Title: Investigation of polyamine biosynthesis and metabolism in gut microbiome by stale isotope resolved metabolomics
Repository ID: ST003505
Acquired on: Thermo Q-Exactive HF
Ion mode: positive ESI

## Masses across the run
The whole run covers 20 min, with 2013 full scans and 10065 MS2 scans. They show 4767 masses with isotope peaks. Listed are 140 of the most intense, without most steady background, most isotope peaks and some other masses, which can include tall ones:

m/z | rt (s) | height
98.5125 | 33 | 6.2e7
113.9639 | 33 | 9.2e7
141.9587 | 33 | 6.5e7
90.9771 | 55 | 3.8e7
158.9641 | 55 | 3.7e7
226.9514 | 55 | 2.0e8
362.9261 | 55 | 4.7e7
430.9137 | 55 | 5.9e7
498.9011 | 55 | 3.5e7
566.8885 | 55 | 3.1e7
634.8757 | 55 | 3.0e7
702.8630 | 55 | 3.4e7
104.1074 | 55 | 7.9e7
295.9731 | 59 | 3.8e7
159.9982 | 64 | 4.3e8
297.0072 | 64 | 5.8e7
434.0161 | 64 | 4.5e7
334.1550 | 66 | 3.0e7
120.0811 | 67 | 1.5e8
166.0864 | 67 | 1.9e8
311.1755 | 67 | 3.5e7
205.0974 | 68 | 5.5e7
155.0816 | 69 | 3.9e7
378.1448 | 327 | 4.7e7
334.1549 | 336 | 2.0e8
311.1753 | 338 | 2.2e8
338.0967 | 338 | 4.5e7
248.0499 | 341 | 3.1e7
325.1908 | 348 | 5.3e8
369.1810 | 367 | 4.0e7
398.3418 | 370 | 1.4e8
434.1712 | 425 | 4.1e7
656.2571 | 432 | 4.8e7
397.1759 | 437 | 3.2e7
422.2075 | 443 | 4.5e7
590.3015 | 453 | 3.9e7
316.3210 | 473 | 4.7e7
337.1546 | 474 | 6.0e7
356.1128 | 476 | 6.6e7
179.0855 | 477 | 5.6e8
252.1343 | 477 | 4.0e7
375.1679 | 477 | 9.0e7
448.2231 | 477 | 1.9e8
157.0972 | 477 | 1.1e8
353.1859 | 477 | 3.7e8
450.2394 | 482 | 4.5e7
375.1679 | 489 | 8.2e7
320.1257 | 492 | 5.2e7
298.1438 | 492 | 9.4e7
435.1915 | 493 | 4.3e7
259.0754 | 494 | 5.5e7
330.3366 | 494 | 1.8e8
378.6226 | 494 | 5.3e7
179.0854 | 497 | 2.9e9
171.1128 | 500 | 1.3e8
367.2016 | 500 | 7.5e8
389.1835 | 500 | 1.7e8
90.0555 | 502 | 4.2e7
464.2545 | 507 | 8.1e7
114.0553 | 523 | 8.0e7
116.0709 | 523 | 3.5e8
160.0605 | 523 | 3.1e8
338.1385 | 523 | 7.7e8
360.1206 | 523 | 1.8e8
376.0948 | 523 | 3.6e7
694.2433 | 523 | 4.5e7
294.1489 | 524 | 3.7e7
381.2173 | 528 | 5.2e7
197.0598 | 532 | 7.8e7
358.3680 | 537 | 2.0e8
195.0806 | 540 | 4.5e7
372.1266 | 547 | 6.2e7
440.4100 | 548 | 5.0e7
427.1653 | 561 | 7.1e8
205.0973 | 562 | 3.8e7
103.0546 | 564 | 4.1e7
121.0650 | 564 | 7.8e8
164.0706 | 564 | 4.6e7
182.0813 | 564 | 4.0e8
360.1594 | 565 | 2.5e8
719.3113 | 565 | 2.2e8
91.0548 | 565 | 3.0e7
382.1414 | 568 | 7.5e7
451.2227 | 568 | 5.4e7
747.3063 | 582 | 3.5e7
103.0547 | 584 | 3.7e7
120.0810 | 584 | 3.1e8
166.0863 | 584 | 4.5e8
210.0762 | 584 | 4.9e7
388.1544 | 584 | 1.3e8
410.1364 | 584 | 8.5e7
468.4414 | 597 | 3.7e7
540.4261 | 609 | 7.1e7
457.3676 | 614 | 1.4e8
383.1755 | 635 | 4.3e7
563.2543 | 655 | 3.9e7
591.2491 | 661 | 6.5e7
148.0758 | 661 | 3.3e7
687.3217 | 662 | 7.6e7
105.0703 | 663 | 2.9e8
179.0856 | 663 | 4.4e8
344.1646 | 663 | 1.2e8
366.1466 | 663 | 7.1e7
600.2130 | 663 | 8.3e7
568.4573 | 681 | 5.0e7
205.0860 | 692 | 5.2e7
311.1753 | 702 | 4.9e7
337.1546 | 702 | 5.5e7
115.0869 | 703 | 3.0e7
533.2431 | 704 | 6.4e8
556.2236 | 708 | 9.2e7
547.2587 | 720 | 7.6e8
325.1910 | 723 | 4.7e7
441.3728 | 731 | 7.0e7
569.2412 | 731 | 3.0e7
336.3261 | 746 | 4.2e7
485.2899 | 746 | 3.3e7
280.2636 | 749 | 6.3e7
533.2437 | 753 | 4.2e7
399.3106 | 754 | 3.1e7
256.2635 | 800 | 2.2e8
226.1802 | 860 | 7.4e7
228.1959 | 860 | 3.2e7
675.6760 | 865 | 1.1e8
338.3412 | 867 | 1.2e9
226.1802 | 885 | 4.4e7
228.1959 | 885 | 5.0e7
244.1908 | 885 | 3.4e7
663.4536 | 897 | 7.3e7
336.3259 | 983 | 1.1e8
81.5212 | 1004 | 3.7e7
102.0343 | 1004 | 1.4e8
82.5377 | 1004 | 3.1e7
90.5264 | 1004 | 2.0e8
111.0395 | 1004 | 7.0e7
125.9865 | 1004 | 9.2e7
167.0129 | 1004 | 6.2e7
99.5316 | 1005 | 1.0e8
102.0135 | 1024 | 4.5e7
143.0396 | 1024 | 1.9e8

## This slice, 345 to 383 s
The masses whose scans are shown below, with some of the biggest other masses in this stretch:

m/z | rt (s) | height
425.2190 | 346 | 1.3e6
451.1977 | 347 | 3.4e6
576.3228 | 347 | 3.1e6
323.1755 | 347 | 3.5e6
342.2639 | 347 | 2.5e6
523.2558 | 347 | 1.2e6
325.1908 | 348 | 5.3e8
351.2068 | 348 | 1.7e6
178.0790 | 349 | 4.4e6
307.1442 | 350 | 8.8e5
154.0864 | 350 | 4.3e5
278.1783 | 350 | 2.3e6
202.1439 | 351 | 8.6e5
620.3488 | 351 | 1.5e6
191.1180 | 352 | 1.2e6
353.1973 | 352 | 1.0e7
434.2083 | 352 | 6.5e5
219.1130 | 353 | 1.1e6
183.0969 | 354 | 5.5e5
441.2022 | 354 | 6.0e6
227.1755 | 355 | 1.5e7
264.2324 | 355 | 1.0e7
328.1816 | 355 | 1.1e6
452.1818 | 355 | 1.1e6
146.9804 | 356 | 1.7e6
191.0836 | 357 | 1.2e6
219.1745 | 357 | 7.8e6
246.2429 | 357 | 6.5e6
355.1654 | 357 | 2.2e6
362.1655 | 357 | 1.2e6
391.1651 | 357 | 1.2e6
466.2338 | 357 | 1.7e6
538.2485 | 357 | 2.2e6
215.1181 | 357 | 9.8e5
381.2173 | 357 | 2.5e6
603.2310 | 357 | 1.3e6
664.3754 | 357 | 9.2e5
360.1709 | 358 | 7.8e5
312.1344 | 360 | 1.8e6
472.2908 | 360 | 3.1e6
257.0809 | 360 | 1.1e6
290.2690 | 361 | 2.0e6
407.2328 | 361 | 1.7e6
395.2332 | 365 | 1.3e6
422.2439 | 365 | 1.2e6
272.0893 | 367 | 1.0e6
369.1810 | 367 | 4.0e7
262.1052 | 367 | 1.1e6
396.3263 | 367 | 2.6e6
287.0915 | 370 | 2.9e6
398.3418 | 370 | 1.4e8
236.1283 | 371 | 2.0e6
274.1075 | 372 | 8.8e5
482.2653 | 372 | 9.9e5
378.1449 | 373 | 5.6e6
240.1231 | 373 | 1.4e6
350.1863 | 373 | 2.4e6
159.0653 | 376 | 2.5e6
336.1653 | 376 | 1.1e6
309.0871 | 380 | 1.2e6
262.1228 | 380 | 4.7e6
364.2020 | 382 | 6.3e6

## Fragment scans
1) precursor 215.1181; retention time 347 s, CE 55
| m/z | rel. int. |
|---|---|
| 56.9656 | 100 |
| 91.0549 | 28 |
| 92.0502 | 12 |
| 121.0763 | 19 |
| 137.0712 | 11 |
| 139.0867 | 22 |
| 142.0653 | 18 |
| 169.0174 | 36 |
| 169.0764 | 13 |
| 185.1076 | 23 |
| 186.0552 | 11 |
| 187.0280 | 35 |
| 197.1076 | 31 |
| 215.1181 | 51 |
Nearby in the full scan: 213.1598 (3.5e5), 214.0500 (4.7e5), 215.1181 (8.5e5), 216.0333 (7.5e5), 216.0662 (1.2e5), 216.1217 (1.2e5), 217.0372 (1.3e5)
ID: Ion formula probably C13H15N2O+.

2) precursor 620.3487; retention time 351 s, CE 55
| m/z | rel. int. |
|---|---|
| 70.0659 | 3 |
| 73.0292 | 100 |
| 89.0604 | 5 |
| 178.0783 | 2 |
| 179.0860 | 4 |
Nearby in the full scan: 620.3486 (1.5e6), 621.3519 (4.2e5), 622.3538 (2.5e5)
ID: Tentative formulas, best first: C26H54NO15+, score 0.57. Top candidate: [M+NH4]+ of C26H50O15. If C26H54NO15+: assigned product ions: 179.0860 C14H11+, 89.0604 C4H9O2+, 73.0292 C3H5O2+.

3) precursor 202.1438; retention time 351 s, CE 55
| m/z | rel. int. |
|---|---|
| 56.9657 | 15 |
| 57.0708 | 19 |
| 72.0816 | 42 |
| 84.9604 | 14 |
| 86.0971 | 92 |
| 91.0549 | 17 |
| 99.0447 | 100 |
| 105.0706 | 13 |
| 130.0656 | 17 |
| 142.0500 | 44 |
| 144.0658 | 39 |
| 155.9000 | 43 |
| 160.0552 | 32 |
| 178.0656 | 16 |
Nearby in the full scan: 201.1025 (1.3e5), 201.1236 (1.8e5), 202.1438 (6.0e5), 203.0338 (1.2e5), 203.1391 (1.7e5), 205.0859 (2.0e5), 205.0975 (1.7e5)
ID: Ion formula probably C10H20NO3+. (p = 0.78).
Fragment ions: 57.0708 = C4H9+; 72.0816 = C4H10N+; 86.0971 = C5H12N+; 91.0549 = C7H7+; 99.0447 = C5H7O2+; 105.0706 = C8H9+; 144.0658 = C6H10NO3+

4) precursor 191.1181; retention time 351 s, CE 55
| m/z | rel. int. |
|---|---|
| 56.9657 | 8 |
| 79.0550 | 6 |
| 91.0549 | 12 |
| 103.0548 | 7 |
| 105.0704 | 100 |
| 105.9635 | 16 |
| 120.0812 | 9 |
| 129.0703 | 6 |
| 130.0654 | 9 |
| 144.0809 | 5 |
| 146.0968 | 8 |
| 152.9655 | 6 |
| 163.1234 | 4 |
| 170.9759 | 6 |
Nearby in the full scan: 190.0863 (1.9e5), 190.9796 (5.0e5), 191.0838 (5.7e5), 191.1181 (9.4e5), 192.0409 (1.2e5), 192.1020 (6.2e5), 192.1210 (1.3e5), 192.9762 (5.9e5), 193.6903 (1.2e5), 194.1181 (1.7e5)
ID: Ion formula probably C11H15N2O+. (p = 0.78) The spectrum may be mixed.
Fragment ions: 79.0550 = C6H7+; 91.0549 = C7H7+; 103.0548 = C8H7+; 105.0704 = C8H9+; 120.0812 = C8H10N+; 129.0703 = C10H9+; 130.0654 = C9H8N+; 144.0809 = C10H10N+; 146.0968 = C10H12N+

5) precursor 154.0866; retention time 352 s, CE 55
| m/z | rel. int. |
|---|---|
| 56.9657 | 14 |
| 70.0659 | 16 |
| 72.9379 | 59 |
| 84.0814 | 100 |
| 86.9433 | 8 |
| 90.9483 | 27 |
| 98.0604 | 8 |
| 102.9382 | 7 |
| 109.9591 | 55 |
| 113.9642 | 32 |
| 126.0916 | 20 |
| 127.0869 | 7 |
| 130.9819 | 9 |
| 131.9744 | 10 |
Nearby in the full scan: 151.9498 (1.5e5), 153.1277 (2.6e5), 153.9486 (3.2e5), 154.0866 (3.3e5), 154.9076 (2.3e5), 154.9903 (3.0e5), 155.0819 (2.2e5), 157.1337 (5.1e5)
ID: Ion formula probably C8H12NO2+. Much of the strong signal is not assigned to this ion.

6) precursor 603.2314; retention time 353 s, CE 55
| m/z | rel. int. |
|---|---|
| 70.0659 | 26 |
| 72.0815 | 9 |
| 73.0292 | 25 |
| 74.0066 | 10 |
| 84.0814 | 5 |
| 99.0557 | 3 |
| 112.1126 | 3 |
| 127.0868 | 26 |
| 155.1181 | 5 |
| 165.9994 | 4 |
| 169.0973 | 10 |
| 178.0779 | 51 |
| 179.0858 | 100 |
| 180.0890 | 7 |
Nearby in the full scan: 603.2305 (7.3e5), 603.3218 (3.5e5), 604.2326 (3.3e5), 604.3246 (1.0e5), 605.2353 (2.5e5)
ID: Low-mass fragments fit 169.0973 C8H13N2O2+, 155.1181 C8H15N2O+, 127.0868 C6H11N2O+, 84.0814 C5H10N+, 73.0292 C3H5O2+, 72.0815 C4H10N+, 70.0659 C4H8N+. Often a marker: 70.0659 (proline immonium); isomers are possible. Tentative formulas, best first: C37H35N2O4S+, score 0.32.

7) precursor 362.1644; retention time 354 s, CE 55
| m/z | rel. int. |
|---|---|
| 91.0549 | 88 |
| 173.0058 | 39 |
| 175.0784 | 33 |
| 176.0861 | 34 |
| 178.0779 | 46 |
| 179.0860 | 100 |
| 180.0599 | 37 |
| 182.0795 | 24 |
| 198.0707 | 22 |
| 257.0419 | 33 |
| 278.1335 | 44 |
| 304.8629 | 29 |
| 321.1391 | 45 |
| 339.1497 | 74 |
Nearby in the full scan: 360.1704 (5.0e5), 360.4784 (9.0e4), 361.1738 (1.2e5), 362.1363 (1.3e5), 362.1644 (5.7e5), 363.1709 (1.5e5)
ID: Low-mass fragments fit 91.0549 C7H7+. Often a marker: 91.0549 (benzyl or tropylium); isomers are possible.

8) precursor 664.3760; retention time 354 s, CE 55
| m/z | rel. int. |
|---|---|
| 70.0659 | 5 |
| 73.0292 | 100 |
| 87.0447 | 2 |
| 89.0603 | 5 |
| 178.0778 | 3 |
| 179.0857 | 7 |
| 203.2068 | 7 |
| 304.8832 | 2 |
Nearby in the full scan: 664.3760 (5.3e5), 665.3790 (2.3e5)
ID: Ion C28H58NO16+, likely [M+NH4]+ of C28H54O16; structure open. (p = 0.79). Class: Carboxylic acids and derivatives.
Possible structures for C28H54O16 [M+NH4]+ (probability): O=C(O)CCOCCOCCOCCOCCOCCOCCOCCOCCOCCOCCOCCOCCC(=O)O: 28%; O=COCCOCCOCCOCCOCCOCCOCCOCCOCCOCCOCCOCCOCCOC=O (in silico): 6%; not listed: 66%
Fragment ions: 73.0292 = C3H5O2+; 89.0603 = C4H9O2+; 179.0857 = C14H11+

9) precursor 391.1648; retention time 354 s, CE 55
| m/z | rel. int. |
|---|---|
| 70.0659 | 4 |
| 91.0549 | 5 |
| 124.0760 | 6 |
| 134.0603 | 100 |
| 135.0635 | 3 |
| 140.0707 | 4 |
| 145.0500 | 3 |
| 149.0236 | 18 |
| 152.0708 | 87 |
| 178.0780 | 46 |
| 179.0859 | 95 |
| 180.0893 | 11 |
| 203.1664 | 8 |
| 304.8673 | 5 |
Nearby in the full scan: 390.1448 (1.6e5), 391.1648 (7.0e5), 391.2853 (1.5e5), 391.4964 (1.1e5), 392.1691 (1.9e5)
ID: Ion formula probably C23H23N2O4+. (p = 0.61).
Possible structures for C23H22N2O4 [M+H]+ (probability): Cc1ncc(CO)c(CNC(=O)OCC2c3ccccc3-c3ccccc32)c1O (in silico): 13%; not listed: 87%
Fragment ions: 91.0549 = C7H7+; 124.0760 = C7H10NO+; 134.0603 = C8H8NO+; 140.0707 = C7H10NO2+; 149.0236 = C8H5O3+; 152.0708 = C8H10NO2+; 178.0780 = C14H10+•; 179.0859 = C14H11+

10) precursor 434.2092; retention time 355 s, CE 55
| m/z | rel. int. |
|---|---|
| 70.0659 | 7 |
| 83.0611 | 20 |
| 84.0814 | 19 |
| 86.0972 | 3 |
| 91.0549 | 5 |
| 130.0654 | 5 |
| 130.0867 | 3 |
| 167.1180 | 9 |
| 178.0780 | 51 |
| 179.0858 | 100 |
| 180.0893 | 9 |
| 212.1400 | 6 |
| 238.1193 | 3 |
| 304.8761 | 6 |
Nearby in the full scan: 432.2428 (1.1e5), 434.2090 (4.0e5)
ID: Low-mass fragments fit 91.0549 C7H7+, 84.0814 C5H10N+, 83.0611 C4H7N2+, 70.0659 C4H8N+. Often a marker: 84.0814 (lysine or pipecolate immonium); isomers are possible.

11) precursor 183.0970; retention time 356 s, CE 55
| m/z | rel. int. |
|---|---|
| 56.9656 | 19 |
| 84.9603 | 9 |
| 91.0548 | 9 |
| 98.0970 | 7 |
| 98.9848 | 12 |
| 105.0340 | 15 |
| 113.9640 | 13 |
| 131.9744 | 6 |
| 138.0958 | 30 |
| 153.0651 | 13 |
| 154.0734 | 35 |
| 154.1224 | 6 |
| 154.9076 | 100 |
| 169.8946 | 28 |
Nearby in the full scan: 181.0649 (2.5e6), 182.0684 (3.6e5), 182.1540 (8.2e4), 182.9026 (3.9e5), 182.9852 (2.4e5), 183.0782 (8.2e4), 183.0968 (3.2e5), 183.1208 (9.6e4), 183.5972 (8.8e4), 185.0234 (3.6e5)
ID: Low-mass fragments fit 98.0970 C6H12N+, 91.0548 C7H7+. The spectrum may be mixed.

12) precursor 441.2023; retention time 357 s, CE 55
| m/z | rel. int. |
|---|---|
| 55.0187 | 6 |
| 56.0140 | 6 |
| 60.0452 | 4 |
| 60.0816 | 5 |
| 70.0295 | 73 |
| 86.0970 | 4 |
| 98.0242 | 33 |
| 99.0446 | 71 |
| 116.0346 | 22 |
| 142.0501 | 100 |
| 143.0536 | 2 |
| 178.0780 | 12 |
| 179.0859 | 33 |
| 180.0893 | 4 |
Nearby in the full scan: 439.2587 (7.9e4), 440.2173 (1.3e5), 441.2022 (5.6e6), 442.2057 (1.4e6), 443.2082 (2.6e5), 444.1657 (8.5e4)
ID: Ion formula probably C24H29N2O6+. (p = 0.61).
Possible structures for C24H29N2O6 [M]+ (probability): C[N+](C)(C)CCOC(=O)CCNC(=O)OC(=O)OCC1c2ccccc2-c2ccccc21 (in silico): 15%; not listed: 85%
Fragment ions: 55.0187 = C3H3O+; 56.0140 = C2H2NO+; 60.0816 = C3H10N+; 70.0295 = C3H4NO+; 98.0242 = C4H4NO2+; 99.0446 = C5H7O2+; 116.0346 = C4H6NO3+; 142.0501 = C6H8NO3+; 178.0780 = C14H10+•; 179.0859 = C14H11+

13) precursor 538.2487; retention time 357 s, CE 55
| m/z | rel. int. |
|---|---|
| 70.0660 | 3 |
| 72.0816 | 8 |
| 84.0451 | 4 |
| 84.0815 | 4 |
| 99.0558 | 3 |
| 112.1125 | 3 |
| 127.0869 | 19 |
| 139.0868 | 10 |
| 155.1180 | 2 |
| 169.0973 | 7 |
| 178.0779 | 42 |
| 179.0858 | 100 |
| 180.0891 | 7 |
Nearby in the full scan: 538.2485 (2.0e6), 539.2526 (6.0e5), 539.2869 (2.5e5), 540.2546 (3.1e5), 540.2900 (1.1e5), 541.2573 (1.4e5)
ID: Low-mass fragments fit 139.0868 C7H11N2O+, 127.0869 C6H11N2O+, 72.0816 C4H10N+. Tentative formulas, best first: C36H32N3O2+, score 0.31; C28H36N5O4S+, score 0.24.

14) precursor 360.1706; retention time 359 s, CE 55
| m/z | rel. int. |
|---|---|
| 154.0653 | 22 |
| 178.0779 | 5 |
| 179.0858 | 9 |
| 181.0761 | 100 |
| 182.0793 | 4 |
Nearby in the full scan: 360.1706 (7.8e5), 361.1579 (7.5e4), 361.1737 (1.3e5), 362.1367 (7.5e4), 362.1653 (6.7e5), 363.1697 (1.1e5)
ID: Ion formula probably C22H22N3O2+. (p = 0.51).
Fragment ions: 154.0653 = C11H8N+; 179.0858 = C14H11+; 181.0761 = C12H9N2+

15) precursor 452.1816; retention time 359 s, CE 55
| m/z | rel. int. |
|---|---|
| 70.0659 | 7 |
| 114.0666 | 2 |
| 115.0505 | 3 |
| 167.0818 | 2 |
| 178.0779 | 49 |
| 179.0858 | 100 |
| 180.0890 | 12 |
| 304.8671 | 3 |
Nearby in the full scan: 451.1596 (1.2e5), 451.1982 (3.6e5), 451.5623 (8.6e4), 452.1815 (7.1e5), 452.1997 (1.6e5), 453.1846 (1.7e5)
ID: Ion formula probably C24H26N3O6+. (p = 0.66).
Fragment ions: 70.0659 = C4H8N+; 178.0779 = C14H10+•; 179.0858 = C14H11+

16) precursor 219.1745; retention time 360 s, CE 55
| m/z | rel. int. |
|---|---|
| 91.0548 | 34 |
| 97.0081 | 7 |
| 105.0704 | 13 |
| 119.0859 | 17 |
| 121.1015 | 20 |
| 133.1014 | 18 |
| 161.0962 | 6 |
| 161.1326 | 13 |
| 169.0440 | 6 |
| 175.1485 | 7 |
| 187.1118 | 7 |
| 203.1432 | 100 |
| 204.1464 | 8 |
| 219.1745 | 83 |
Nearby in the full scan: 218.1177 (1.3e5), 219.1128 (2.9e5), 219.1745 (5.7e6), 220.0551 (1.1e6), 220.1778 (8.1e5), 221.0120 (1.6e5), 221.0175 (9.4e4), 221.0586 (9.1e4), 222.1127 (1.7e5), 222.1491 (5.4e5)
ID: [M+H-H2O]+ of C15H24O2; best candidate, uncertain: 3,5-Di-tert-butyl-4-hydroxybenzyl alcohol, CC(C)(C)c1cc(CO)cc(C(C)(C)C)c1O. (p = 0.54). Class: Benzene and substituted derivatives.
Possible structures for C15H24O2 [M+H-H2O]+ (probability): 3,5-Di-tert-butyl-4-hydroxybenzyl alcohol, CC(C)(C)c1cc(CO)cc(C(C)(C)C)c1O: 54%; 2,6-di-tert-butyl-4-methoxyphenol, COc1cc(C(C)(C)C)c(O)c(C(C)(C)C)c1: 3%; not listed: 43%
Fragment ions: 91.0548 = C7H7+; 105.0704 = C8H9+; 119.0859 = C9H11+; 121.1015 = C9H13+; 133.1014 = C10H13+; 161.0962 = C11H13O+; 161.1326 = C12H17+; 175.1485 = C13H19+; 203.1432 = C14H19O+; 219.1745 = C15H23O+ (precursor)

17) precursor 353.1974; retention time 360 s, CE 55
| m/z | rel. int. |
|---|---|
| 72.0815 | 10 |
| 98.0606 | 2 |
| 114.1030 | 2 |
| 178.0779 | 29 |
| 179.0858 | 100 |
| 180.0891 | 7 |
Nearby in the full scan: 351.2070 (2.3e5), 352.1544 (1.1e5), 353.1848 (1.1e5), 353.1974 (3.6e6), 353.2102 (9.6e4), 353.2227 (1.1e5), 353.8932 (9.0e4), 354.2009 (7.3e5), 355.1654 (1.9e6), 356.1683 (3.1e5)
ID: Ion C20H25N4O2+, likely [M+H]+ of C20H24N4O2; structure open. (p = 0.91).
Possible structures for C20H24N4O2 [M+H]+ (probability): N=C(N)NCCCCNC(=O)OCC1c2ccccc2-c2ccccc21 (in silico): 22%; not listed: 78%
Fragment ions: 72.0815 = C4H10N+; 178.0779 = C14H10+•; 179.0858 = C14H11+

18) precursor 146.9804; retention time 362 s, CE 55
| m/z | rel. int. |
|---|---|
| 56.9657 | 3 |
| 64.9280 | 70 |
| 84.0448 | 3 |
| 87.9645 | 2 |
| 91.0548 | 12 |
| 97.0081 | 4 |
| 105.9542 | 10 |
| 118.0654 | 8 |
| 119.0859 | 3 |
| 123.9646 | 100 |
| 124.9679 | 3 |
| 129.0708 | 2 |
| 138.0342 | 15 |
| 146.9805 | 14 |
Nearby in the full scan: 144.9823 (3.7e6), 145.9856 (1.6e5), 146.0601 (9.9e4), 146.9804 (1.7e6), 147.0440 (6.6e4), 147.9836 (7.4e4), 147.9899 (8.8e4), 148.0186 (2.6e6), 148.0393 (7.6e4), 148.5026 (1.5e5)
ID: Reads as inorganic or metal-containing ion. (p = 0.80)

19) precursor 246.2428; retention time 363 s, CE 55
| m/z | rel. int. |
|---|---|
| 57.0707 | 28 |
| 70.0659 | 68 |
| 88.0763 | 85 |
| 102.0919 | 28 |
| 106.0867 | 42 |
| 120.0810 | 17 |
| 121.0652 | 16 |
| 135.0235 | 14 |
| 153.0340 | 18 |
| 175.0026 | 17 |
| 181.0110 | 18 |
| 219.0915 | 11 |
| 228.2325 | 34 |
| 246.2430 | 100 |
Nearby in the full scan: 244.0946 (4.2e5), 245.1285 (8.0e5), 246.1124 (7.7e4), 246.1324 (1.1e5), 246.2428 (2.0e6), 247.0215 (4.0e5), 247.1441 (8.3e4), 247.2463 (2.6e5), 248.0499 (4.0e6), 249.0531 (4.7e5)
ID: Composition C14H32NO2+; not identified further. (p = 1.00).
Fragment ions: 57.0707 = C4H9+; 228.2325 = C14H30NO+; 246.2430 = C14H32NO2+ (precursor)

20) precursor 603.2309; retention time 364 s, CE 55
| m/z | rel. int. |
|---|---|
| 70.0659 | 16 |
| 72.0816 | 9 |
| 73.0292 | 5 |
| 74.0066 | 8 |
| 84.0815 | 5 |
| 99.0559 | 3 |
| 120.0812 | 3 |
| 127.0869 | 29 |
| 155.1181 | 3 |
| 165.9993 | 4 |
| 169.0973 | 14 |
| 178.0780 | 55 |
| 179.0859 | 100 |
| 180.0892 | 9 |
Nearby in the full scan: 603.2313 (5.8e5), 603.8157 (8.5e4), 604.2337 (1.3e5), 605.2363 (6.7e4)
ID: Low-mass fragments fit 127.0869 C6H11N2O+, 73.0292 C3H5O2+, 72.0816 C4H10N+.

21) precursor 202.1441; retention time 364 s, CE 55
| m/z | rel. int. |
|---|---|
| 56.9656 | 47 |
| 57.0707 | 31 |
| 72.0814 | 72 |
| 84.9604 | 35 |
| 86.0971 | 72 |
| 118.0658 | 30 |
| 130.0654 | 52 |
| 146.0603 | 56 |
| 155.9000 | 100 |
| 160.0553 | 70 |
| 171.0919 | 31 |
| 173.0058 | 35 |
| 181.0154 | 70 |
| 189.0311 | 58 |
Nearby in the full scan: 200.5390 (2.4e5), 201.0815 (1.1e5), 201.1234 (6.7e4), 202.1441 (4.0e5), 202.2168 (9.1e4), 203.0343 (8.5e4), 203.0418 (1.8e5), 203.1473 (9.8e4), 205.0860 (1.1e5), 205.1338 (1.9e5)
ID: Ion formula probably C10H20NO3+. Much of the strong signal is not assigned to this ion.

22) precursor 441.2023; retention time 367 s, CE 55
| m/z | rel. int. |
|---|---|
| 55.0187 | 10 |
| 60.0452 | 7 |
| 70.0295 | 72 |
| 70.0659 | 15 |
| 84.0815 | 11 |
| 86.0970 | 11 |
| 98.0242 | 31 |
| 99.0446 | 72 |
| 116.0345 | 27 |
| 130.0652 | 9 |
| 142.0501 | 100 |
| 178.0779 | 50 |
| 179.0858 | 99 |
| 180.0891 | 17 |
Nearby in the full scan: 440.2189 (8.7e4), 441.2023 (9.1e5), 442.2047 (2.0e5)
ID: Ion formula probably C24H29N2O6+. (p = 0.61).
Possible structures for C24H29N2O6 [M]+ (probability): C[N+](C)(C)CCOC(=O)CCNC(=O)OC(=O)OCC1c2ccccc2-c2ccccc21 (in silico): 15%; not listed: 85%
Fragment ions: 55.0187 = C3H3O+; 60.0452 = C2H6NO+; 70.0295 = C3H4NO+; 70.0659 = C4H8N+; 84.0815 = C5H10N+; 86.0970 = C5H12N+; 98.0242 = C4H4NO2+; 99.0446 = C5H7O2+; 116.0345 = C4H6NO3+; 130.0652 = C9H8N+; 142.0501 = C6H8NO3+; 178.0779 = C14H10+•; 179.0858 = C14H11+

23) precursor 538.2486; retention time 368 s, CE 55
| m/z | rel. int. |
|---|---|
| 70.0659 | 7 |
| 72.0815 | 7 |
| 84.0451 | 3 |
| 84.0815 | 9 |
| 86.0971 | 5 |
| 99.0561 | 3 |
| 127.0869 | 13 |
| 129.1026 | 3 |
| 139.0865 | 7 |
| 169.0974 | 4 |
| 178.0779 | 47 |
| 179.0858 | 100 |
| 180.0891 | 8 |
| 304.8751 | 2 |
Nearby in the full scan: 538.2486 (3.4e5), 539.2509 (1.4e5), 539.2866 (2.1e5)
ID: Low-mass fragments fit 127.0869 C6H11N2O+, 86.0971 C5H12N+, 84.0815 C5H10N+, 72.0815 C4H10N+, 70.0659 C4H8N+.

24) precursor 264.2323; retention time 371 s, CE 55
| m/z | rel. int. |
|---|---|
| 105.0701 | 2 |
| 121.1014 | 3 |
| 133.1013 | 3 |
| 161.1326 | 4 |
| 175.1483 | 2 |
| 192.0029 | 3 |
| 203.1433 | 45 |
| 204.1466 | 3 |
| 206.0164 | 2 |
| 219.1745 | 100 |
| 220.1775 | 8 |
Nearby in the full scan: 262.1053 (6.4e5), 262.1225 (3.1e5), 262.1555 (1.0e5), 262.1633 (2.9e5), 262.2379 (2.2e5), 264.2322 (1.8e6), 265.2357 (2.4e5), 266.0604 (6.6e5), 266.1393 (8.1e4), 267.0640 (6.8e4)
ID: Composition C17H30NO+; not identified further. (p = 1.00). Class: Benzene and substituted derivatives.
Fragment ions: 161.1326 = C12H17+; 219.1745 = C15H23O+

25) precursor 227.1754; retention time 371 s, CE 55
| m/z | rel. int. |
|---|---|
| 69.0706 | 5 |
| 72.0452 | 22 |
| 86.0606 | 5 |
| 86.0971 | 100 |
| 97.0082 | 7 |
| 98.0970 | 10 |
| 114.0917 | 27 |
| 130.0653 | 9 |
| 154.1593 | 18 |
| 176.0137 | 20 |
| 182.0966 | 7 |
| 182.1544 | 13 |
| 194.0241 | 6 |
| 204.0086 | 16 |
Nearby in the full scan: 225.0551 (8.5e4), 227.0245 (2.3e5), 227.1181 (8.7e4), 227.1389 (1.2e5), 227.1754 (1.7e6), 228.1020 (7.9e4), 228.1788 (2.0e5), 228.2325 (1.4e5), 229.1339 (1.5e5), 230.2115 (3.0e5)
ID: Tentatively Cyclo(L-leucyl-leucyl), CC(C)CC1NC(=O)C(CC(C)C)NC1=O or a related isomer (C12H22N2O2, [M+H]+). (p = 0.51). Class: Carboxylic acids and derivatives.
Possible structures for C12H22N2O2 [M+H]+ (probability): Cyclo(L-leucyl-leucyl), CC(C)CC1NC(=O)C(CC(C)C)NC1=O: 28%; Cyclo-(Leu-Ile), CCC(C)C1N=C(O)C(CC(C)C)N=C1O: 3%; not listed: 69%
Fragment ions: 69.0706 = C5H9+; 72.0452 = C3H6NO+; 86.0606 = C4H8NO+; 86.0971 = C5H12N+; 98.0970 = C6H12N+; 114.0917 = C6H12NO+; 154.1593 = C10H20N+; 182.1544 = C11H20NO+

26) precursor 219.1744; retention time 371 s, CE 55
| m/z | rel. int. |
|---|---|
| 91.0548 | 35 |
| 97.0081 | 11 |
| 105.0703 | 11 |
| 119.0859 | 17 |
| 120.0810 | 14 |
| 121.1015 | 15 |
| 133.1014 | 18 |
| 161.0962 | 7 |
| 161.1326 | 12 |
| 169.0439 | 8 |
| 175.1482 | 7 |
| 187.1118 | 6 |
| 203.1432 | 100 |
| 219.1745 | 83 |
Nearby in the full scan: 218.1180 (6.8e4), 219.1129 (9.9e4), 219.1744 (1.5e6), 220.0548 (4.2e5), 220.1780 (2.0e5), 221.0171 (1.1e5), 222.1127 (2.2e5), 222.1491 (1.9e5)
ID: Comes out with scan 24, whose fragments include this mass, so it may be a piece formed before the scan. Without that clue: Low-mass fragments fit 133.1014 C10H13+, 121.1015 C9H13+, 119.0859 C9H11+, 105.0703 C8H9+, 91.0548 C7H7+. Often a marker: 91.0548 (benzyl or tropylium); isomers are possible.

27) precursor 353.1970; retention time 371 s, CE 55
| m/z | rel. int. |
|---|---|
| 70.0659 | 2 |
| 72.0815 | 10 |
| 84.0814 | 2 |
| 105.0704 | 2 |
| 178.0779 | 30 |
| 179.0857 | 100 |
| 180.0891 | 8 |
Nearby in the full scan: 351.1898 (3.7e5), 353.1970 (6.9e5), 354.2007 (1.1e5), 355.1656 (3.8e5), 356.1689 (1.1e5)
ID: Ion C20H25N4O2+, likely [M+H]+ of C20H24N4O2; structure open. (p = 0.91).
Possible structures for C20H24N4O2 [M+H]+ (probability): N=C(N)NCCCCNC(=O)OCC1c2ccccc2-c2ccccc21 (in silico): 22%; not listed: 78%
Fragment ions: 72.0815 = C4H10N+; 178.0779 = C14H10+•; 179.0857 = C14H11+

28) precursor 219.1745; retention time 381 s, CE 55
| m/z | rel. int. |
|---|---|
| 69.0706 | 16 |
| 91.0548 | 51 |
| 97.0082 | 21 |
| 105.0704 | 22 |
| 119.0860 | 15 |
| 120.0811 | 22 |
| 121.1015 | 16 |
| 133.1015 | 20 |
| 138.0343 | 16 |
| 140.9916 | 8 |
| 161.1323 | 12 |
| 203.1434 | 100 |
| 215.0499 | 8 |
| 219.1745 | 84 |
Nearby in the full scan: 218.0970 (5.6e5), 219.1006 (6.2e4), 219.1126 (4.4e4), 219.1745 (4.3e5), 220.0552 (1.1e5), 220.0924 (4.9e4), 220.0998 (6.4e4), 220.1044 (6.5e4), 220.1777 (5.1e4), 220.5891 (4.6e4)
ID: Appears at about the same time as scan 24, whose fragments include this mass, so it may be a piece formed before the scan. From this scan alone: Formula only (level 4): ion C15H23O+; adduct uncertain.
Fragment ions: 69.0706 = C5H9+; 91.0548 = C7H7+; 105.0704 = C8H9+; 119.0860 = C9H11+; 121.1015 = C9H13+; 133.1015 = C10H13+; 161.1323 = C12H17+; 203.1434 = C14H19O+; 219.1745 = C15H23O+ (precursor)

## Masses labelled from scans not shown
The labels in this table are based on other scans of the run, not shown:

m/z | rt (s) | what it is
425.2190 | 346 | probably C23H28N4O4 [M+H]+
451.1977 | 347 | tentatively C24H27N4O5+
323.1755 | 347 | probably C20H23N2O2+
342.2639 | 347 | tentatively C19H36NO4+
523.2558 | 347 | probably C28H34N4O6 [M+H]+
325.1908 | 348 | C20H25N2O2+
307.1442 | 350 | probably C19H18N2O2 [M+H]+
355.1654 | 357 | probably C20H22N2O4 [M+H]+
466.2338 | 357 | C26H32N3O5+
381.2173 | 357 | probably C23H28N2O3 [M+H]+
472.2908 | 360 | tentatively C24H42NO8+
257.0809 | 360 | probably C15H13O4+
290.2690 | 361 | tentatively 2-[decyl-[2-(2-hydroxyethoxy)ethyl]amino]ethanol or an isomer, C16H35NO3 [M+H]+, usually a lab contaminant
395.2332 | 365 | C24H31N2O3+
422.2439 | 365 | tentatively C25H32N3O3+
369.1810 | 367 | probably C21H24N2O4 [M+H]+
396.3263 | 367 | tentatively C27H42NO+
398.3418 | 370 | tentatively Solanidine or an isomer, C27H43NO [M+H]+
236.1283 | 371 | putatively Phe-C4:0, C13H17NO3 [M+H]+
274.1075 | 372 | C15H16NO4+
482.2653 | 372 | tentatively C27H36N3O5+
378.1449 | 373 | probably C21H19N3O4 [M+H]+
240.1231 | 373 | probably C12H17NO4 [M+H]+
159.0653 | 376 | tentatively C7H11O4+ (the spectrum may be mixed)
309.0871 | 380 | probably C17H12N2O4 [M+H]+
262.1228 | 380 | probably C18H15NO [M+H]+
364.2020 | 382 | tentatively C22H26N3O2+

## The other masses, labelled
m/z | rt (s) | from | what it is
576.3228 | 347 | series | likely a PEG-type polymer or detergent, in a series 44.026 Da apart in neutral mass
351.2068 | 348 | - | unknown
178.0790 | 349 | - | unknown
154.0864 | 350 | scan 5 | tentatively C8H12NO2+ (the spectrum may be mixed)
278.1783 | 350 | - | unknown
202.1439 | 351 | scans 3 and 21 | tentatively C10H20NO3+
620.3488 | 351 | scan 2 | unknown
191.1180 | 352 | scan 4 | tentatively C11H15N2O+ (the spectrum may be mixed)
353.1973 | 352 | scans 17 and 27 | probably C20H24N4O2 [M+H]+
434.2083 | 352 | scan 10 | unknown
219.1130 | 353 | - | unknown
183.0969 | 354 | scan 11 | unknown
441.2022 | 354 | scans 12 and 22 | tentatively C24H29N2O6+
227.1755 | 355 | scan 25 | tentatively Cyclo(L-leucyl-leucyl) or an isomer, C12H22N2O2 [M+H]+
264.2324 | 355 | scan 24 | C17H30NO+
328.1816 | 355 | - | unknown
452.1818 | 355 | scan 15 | tentatively C24H26N3O6+
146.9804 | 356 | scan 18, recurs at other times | probably an inorganic or metal-containing ion (perhaps background, or a peak's tail)
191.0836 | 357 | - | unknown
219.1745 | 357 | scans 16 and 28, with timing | tentatively 3,5-Di-tert-butyl-4-hydroxybenzyl alcohol, C15H24O2 [M+H-H2O]+, usually a lab contaminant, though it may just be an in-source fragment of the molecule that gives 264.2324 (C17H30NO+)
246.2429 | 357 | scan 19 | C14H32NO2+
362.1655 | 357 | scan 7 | unknown
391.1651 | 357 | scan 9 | tentatively C23H23N2O4+
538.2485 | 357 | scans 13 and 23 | unknown
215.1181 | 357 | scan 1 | tentatively C13H15N2O+
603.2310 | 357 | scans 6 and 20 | unknown
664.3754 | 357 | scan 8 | probably C28H54O16 [M+NH4]+
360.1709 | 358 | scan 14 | tentatively C22H22N3O2+
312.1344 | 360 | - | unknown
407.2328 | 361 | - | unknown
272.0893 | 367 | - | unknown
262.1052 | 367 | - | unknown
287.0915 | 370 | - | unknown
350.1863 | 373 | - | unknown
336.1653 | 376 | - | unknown